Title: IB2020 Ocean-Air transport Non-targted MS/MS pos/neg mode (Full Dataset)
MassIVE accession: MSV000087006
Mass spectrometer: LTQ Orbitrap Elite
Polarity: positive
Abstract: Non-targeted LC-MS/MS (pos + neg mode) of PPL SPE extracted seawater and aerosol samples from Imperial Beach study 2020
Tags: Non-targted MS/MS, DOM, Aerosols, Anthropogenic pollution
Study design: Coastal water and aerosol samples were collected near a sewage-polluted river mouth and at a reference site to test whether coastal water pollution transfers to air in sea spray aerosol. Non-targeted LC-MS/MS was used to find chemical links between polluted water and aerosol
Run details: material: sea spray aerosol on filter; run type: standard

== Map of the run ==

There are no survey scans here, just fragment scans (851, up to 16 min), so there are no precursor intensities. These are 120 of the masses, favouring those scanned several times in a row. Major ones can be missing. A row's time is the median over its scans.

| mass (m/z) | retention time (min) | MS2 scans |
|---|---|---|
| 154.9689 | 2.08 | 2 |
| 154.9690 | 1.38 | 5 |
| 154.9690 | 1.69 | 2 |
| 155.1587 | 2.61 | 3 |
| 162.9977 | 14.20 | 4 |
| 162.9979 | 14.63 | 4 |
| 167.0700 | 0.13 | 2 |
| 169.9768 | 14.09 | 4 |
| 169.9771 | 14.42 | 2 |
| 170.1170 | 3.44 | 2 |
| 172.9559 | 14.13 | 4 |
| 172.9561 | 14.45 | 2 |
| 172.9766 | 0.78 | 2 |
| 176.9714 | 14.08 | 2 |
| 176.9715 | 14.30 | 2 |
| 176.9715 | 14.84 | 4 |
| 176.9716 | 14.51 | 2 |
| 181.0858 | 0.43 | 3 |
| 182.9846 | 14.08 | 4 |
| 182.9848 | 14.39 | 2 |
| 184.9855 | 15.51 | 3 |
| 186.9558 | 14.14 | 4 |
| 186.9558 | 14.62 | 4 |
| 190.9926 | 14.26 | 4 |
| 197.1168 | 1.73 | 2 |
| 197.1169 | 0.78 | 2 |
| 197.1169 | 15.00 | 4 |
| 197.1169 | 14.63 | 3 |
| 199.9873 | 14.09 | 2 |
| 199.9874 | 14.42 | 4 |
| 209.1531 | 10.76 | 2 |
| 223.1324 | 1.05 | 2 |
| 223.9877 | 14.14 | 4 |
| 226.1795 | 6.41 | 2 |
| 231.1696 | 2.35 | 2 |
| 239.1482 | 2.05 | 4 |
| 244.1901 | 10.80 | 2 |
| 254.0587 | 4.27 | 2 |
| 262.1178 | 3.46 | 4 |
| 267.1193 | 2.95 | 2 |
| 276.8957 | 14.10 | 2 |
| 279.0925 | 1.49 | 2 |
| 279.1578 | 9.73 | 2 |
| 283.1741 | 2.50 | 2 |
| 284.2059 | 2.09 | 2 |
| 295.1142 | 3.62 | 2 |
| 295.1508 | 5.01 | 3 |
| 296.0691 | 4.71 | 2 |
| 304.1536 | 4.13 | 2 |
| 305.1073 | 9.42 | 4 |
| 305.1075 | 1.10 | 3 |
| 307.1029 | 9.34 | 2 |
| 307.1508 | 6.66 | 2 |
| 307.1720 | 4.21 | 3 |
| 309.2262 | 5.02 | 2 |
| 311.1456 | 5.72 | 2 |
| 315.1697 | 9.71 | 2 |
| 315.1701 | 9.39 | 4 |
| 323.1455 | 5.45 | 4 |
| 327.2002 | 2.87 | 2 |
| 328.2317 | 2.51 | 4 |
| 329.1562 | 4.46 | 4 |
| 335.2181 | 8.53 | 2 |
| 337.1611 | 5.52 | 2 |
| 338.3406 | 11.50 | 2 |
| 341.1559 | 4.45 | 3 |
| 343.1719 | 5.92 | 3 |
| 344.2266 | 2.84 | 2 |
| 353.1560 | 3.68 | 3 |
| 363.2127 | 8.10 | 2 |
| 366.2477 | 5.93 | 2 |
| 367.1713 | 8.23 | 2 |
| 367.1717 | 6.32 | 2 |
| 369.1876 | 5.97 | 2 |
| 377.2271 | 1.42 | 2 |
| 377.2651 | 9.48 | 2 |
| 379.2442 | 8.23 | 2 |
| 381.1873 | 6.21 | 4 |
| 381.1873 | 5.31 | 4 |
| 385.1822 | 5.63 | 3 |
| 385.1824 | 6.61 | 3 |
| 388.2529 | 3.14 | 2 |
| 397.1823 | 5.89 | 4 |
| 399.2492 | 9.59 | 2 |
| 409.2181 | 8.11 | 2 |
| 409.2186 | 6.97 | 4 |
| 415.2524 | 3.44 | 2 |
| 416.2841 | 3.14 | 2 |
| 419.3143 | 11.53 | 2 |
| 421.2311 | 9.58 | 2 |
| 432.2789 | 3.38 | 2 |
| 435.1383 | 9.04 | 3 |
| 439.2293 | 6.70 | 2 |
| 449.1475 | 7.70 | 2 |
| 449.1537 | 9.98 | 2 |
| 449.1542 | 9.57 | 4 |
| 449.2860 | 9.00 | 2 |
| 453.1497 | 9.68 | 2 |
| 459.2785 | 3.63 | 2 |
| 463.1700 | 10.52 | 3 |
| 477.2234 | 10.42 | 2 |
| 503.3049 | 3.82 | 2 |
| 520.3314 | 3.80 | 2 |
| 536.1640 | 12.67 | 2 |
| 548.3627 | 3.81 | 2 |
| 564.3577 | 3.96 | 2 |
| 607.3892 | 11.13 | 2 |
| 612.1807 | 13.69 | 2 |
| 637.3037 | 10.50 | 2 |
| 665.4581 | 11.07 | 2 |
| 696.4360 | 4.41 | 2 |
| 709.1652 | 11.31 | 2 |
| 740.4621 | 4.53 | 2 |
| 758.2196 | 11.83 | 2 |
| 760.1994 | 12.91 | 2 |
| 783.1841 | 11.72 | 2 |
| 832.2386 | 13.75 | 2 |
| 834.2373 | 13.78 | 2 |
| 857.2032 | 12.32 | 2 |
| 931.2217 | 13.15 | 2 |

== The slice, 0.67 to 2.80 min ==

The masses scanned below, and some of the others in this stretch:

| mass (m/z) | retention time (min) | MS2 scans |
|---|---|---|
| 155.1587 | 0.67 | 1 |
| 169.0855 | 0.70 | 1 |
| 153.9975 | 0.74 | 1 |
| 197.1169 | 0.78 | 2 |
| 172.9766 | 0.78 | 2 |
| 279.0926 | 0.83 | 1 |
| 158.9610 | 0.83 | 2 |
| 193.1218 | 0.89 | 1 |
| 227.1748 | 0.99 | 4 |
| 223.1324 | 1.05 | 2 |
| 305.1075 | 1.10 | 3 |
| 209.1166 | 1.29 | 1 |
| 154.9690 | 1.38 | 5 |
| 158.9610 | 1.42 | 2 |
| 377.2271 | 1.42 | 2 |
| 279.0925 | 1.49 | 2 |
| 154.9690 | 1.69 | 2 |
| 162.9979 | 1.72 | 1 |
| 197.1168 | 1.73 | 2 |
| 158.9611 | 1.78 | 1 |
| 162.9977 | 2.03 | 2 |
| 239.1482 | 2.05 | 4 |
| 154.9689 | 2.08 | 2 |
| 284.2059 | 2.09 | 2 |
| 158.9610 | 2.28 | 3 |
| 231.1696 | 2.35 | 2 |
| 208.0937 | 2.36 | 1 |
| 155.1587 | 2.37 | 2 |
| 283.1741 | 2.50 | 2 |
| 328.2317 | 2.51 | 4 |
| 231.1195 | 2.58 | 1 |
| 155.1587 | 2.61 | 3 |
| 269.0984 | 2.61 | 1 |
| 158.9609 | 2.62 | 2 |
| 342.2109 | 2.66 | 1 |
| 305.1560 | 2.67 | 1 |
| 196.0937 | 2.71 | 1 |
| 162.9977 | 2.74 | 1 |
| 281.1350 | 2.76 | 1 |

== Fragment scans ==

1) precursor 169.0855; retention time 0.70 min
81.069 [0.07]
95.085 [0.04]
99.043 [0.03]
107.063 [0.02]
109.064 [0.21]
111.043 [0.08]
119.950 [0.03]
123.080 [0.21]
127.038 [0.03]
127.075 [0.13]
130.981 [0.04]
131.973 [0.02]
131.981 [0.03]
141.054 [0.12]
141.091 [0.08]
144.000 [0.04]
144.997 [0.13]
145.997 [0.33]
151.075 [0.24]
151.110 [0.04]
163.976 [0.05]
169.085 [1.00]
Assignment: Likely formula C9H12O3 ([M+H]+, ion C9H13O3+).
Peak assignments:
81.069 C6H9+ (loss of C3H4O3)
95.085 C7H11+ (loss of C2H2O3)
99.043 C5H7O2+ (loss of C4H6O)
109.064 C7H9O+ (loss of C2H4O2)
111.043 C6H7O2+ (loss of C3H6O)
123.080 C8H11O+ (loss of CH2O2)
127.038 C6H7O3+ (loss of C3H6)
127.075 C7H11O2+ (loss of C2H2O)
141.054 C7H9O3+ (loss of C2H4)
141.091 C8H13O2+ (loss of CO)
151.075 C9H11O2+ (loss of H2O)
169.085 precursor

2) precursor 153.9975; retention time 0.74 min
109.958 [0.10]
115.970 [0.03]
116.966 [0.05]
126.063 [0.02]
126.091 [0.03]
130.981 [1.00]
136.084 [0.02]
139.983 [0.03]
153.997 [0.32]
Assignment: Likely inorganic or metal-containing ion.

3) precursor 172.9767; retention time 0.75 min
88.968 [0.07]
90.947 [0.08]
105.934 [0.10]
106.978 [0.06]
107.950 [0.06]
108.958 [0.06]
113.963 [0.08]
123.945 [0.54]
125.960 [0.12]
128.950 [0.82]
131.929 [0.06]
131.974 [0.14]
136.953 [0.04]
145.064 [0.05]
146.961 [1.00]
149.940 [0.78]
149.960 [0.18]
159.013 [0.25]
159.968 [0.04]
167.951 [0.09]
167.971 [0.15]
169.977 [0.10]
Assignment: Likely inorganic or metal-containing ion.

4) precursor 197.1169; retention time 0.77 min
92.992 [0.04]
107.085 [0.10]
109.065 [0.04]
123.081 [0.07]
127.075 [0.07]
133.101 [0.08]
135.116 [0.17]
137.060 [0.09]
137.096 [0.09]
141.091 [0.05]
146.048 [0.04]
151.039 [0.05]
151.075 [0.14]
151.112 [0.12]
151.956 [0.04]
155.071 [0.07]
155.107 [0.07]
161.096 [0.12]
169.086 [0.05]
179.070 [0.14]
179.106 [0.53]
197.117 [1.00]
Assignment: Tentatively Loliolide, CC1(C)CC(O)CC2(C)OC(=O)C=C12 or a related isomer (C11H16O3, [M+H]+).
Peak assignments:
107.085 C8H11+ (loss of C3H6O3)
109.065 C7H9O+ (loss of C4H8O2)
123.081 C8H11O+ (loss of C3H6O2)
127.075 C7H11O2+ (loss of C4H6O)
133.101 C10H13+ (loss of CH2O2 + H2O)
135.116 C10H15+ (loss of CH2O3)
137.096 C9H13O+ (loss of C2H4O2)
141.091 C8H13O2+ (loss of C3H4O)
151.075 C9H11O2+ (loss of C2H6O)
151.112 C10H15O+ (loss of CH2O2)
155.071 C8H11O3+ (loss of C3H6)
161.096 C11H13O+ (loss of 2 H2O)
179.106 C11H15O2+ (loss of H2O)
197.117 precursor
Ranked candidates for C11H16O3 [M+H]+:
Loliolide, CC1(C)CC(O)CC2(C)OC(=O)C=C12: 0.24
something else: 0.76

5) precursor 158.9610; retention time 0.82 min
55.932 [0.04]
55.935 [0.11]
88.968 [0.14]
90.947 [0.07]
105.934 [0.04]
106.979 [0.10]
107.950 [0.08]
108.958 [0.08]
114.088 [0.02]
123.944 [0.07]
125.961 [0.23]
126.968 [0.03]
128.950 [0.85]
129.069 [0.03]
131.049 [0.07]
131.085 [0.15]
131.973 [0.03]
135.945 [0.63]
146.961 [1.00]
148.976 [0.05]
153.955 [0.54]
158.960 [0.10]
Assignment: Likely inorganic or metal-containing ion.

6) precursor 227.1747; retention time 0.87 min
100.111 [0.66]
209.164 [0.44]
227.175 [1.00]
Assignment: Tentatively 1,8-diazacyclotetradecane-2,7-dione, O=C1CCCCC(=O)NCCCCCCN1 (C12H22N2O2, [M+H]+).
Peak assignments:
100.111 C6H14N+
209.164 C12H21N2O+ (loss of H2O)
227.175 precursor
Ranked candidates for C12H22N2O2 [M+H]+:
1,8-diazacyclotetradecane-2,7-dione, O=C1CCCCC(=O)NCCCCCCN1: 0.65
something else: 0.35

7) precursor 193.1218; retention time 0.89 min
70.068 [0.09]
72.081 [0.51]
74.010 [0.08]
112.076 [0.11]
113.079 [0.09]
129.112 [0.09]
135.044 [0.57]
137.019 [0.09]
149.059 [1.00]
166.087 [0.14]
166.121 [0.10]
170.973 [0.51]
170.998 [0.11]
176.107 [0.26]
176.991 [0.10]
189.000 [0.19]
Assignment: Best ion formula, uncertain: C12H17O2+. Possibly formed in the source. Some main peaks are unassigned, so the spectrum may be mixed.

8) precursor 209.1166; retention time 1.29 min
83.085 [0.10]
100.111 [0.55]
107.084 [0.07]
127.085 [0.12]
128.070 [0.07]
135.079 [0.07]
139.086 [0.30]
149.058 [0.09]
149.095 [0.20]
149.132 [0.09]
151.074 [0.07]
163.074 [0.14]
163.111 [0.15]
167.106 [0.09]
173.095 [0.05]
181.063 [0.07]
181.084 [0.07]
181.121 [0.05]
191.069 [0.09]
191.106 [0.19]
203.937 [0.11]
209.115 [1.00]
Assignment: Best ion formula, uncertain: C12H17O3+.

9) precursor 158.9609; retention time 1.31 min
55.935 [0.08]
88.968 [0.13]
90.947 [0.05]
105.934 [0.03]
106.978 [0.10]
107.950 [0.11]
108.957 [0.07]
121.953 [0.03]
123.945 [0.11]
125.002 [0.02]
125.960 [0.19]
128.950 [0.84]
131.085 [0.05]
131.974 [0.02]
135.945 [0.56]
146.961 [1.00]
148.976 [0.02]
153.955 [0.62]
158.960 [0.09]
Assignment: Likely inorganic or metal-containing ion.

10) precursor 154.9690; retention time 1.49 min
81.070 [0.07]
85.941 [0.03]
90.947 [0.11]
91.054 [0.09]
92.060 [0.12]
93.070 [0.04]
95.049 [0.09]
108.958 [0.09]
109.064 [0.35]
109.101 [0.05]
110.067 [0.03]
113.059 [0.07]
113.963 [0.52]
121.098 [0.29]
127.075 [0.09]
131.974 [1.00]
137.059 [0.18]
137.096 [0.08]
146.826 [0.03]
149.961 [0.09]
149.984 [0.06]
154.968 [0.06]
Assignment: Likely inorganic or metal-containing ion.

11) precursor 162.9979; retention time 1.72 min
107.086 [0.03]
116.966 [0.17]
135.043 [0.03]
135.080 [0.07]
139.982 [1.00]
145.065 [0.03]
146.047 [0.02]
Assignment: Likely inorganic or metal-containing ion.

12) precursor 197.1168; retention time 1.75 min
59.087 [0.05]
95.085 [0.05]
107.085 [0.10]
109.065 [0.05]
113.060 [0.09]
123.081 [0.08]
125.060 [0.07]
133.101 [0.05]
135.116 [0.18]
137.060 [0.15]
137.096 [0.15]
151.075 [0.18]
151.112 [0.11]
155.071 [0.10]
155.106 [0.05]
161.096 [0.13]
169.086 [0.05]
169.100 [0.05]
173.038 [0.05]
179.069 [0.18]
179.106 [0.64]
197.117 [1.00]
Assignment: Likely Loliolide, CC1(C)CC(O)CC2(C)OC(=O)C=C12 or a close isomer (C11H16O3, [M+H]+).
Peak assignments:
95.085 C7H11+
107.085 C8H11+ (loss of C3H6O3)
109.065 C7H9O+ (loss of C4H8O2)
113.060 C6H9O2+ (loss of C5H8O)
123.081 C8H11O+ (loss of C3H6O2)
125.060 C7H9O2+ (loss of C4H8O)
133.101 C10H13+ (loss of CH2O2 + H2O)
135.116 C10H15+ (loss of CH2O3)
137.060 C8H9O2+ (loss of C3H8O)
137.096 C9H13O+ (loss of C2H4O2)
151.075 C9H11O2+ (loss of C2H6O)
151.112 C10H15O+ (loss of CH2O2)
155.106 C9H15O2+ (loss of C2H2O)
161.096 C11H13O+ (loss of 2 H2O)
179.106 C11H15O2+ (loss of H2O)
197.117 precursor
Ranked candidates for C11H16O3 [M+H]+:
Loliolide, CC1(C)CC(O)CC2(C)OC(=O)C=C12: 0.42
something else: 0.58

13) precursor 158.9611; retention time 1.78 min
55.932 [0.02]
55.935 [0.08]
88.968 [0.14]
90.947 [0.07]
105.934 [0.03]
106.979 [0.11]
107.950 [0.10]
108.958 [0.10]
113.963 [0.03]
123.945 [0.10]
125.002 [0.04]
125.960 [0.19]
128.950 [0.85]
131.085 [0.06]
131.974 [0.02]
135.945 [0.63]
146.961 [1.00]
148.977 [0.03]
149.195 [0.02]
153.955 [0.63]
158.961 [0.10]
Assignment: Likely inorganic or metal-containing ion.

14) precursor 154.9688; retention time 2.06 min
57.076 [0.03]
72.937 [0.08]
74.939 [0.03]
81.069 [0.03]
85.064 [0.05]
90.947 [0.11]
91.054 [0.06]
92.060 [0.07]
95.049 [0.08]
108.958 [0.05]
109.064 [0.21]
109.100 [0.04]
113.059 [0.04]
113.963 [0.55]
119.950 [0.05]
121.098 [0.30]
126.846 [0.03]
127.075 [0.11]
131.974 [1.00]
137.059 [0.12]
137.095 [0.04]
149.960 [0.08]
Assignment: Likely inorganic or metal-containing ion.

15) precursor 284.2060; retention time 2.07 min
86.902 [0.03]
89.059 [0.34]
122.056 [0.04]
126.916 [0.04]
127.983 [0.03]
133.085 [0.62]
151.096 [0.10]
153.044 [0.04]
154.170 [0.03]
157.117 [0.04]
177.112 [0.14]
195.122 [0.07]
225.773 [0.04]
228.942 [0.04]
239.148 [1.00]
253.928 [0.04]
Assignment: Likely formula C12H26O6 ([M+NH4]+, ion C12H30NO6+).
Peak assignments:
89.059 C4H9O2+
133.085 C6H13O3+
151.096 C6H15O4+
195.122 C8H19O5+ (loss of C4H11NO)
239.148 C10H23O6+ (loss of C2H7N)
Ranked candidates for C12H26O6 [M+NH4]+:
3,6,9,12,15-Pentaoxaheptadecan-1-ol, CCOCCOCCOCCOCCOCCO: 0.51
something else: 0.49

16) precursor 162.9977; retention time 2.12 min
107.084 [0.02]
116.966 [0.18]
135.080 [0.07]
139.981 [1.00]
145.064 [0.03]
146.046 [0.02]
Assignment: Likely inorganic or metal-containing ion.

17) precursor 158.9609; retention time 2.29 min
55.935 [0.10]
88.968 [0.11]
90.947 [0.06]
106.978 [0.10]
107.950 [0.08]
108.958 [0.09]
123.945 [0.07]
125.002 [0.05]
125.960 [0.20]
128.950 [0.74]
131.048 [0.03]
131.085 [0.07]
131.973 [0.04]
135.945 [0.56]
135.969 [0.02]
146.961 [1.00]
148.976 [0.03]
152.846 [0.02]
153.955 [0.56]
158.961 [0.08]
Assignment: Likely inorganic or metal-containing ion.

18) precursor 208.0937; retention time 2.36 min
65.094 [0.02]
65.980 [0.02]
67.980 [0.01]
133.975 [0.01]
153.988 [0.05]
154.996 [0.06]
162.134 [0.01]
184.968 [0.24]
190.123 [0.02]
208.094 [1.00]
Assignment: Ion formula C9H15NNaO3+; adduct and structure open. Another ion of the same compound would help confirm this.

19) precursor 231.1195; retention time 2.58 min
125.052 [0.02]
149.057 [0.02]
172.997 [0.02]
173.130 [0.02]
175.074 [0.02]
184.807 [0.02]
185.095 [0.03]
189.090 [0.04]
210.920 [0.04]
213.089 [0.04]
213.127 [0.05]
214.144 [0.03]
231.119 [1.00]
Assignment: Ion formula C9H20NaO5+; adduct and structure open. Another ion of the same compound would help confirm this.

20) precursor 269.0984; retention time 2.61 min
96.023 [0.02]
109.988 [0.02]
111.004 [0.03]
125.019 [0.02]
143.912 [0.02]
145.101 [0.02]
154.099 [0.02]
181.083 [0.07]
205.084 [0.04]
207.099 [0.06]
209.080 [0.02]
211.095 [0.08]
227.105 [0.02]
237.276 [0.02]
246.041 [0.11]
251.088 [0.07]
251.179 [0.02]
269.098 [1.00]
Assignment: Best ion formula, uncertain: C11H18NaO6+.
Peak assignments:
111.004 C3H4NaO3+
125.019 C4H6NaO3+
181.083 C8H14NaO3+ (loss of C3H4O3)
207.099 C10H16NaO3+ (loss of CH2O3)
209.080 C11H13O4+
211.095 C11H15O4+
251.088 C11H16NaO5+ (loss of H2O)
269.098 precursor

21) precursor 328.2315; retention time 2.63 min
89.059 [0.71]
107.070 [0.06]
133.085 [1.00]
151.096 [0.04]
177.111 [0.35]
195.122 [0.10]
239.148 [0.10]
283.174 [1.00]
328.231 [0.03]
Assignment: Tentatively CCOCCOCCOCCOCCOCCOCCO (C14H30O7, [M+NH4]+).
Peak assignments:
89.059 C4H9O2+
107.070 C4H11O3+
133.085 C6H13O3+
151.096 C6H15O4+
177.111 C8H17O4+
195.122 C8H19O5+
239.148 C10H23O6+ (loss of C4H11NO)
283.174 C12H27O7+ (loss of C2H7N)
328.231 precursor
Ranked candidates for C14H30O7 [M+NH4]+:
CCOCCOCCOCCOCCOCCOCCO: 0.63
something else: 0.37

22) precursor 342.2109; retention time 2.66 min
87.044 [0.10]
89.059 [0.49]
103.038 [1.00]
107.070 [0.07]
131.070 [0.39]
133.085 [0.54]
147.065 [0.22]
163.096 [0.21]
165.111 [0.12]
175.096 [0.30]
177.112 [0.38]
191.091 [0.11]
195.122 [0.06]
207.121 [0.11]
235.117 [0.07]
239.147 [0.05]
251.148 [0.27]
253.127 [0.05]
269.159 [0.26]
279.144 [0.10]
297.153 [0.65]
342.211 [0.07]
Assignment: Tentatively CCOC(=O)COCCOCCOCCOCCOCCO or a related isomer (C14H28O8, [M+NH4]+).
Peak assignments:
87.044 C4H7O2+
89.059 C4H9O2+
103.038 C4H7O3+
107.070 C4H11O3+
131.070 C6H11O3+
133.085 C6H13O3+
147.065 C6H11O4+
163.096 C7H15O4+
165.111 C7H17O4+
175.096 C8H15O4+
177.112 C8H17O4+
195.122 C8H19O5+
207.121 C9H19O5+
239.147 C10H23O6+
251.148 C11H23O6+ (loss of C3H9NO2)
253.127 C10H21O7+ (loss of C4H11NO)
269.159 C11H25O7+ (loss of C3H7NO)
297.153 C12H25O8+ (loss of C2H7N)
342.211 precursor
Ranked candidates for C14H28O8 [M+NH4]+:
CCOC(=O)COCCOCCOCCOCCOCCO: 0.42
something else: 0.58

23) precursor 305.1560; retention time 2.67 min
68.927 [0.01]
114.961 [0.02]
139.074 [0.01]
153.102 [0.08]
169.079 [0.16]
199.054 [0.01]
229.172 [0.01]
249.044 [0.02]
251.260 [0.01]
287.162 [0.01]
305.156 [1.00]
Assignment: Best ion formula, uncertain: C12H26NaO7+. Another ion of the same compound would help confirm this.

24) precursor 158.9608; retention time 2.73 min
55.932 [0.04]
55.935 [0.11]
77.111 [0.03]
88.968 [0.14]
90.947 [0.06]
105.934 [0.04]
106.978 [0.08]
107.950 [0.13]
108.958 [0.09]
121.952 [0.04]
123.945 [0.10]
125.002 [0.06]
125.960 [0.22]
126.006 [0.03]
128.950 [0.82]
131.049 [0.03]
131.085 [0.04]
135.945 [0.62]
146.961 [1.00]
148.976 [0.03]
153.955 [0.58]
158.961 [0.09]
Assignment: Likely inorganic or metal-containing ion.

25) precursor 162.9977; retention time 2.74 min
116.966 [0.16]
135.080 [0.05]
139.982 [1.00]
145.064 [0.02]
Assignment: Likely inorganic or metal-containing ion.

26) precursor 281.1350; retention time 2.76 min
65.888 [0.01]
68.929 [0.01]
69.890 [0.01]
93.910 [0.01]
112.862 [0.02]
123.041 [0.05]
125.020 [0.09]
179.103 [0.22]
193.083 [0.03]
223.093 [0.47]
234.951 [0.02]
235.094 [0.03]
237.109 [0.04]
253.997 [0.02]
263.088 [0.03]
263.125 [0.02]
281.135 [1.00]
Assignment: Likely formula C13H22O5 ([M+Na]+, ion C13H22NaO5+).
Peak assignments:
123.041 C5H8NaO2+
125.020 C4H6NaO3+
179.103 C9H16NaO2+
193.083 C9H14NaO3+ (loss of C4H8O2)
223.093 C10H16NaO4+ (loss of C3H6O)
237.109 C11H18NaO4+ (loss of C2H4O)
263.125 C13H20NaO4+ (loss of H2O)
281.135 precursor

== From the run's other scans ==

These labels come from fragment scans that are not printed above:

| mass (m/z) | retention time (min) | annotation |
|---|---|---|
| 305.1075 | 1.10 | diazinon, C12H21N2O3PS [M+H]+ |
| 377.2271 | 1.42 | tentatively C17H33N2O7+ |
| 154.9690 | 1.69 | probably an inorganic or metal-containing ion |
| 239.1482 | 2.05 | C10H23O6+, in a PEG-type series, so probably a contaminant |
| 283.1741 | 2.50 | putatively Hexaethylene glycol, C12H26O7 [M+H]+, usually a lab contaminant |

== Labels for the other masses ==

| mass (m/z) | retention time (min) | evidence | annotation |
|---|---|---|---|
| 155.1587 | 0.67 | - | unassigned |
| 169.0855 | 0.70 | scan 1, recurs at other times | probably C9H12O3 [M+H]+ (perhaps background, or a peak's tail) |
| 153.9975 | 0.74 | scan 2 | probably an inorganic or metal-containing ion |
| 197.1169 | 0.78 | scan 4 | tentatively Loliolide or an isomer, C11H16O3 [M+H]+ |
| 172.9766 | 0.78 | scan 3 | probably an inorganic or metal-containing ion |
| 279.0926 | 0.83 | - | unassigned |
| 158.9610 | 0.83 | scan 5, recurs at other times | probably an inorganic or metal-containing ion (perhaps background, or a peak's tail) |
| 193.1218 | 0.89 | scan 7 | tentatively C12H17O2+ (the spectrum may be mixed) |
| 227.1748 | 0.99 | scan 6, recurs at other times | tentatively 1,8-diazacyclotetradecane-2,7-dione, C12H22N2O2 [M+H]+, usually a lab contaminant (perhaps background, or a peak's tail) |
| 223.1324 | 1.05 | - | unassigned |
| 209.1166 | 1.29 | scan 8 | tentatively C12H17O3+ |
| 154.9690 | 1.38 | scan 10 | probably an inorganic or metal-containing ion |
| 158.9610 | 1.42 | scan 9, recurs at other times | probably an inorganic or metal-containing ion (perhaps background, or a peak's tail) |
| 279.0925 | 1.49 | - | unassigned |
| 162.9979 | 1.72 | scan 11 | probably an inorganic or metal-containing ion |
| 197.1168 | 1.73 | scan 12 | likely Loliolide or an isomer, C11H16O3 [M+H]+ |
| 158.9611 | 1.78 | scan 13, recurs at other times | probably an inorganic or metal-containing ion (perhaps background, or a peak's tail) |
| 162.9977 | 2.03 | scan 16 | probably an inorganic or metal-containing ion |
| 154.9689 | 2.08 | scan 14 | probably an inorganic or metal-containing ion |
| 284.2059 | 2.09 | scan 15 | probably C12H26O6 [M+NH4]+, in a PEG-type series, so probably a contaminant |
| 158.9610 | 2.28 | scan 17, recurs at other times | probably an inorganic or metal-containing ion (perhaps background, or a peak's tail) |
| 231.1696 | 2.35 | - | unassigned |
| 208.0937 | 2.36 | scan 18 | probably C9H15NNaO3+ |
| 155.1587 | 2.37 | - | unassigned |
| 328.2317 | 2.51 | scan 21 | tentatively CCOCCOCCOCCOCCOCCOCCO, C14H30O7 [M+NH4]+, usually a lab contaminant |
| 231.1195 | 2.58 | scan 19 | probably C9H20NaO5+ |
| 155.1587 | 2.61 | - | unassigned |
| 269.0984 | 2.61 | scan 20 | tentatively C11H18NaO6+ |
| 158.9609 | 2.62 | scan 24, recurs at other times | probably an inorganic or metal-containing ion (perhaps background, or a peak's tail) |
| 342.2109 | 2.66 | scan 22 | tentatively CCOC(=O)COCCOCCOCCOCCOCCO or an isomer, C14H28O8 [M+NH4]+, usually a lab contaminant |
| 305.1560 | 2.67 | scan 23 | tentatively C12H26NaO7+ |
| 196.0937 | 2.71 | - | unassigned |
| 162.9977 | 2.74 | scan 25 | probably an inorganic or metal-containing ion |
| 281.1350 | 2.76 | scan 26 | probably C13H22O5 [M+Na]+ |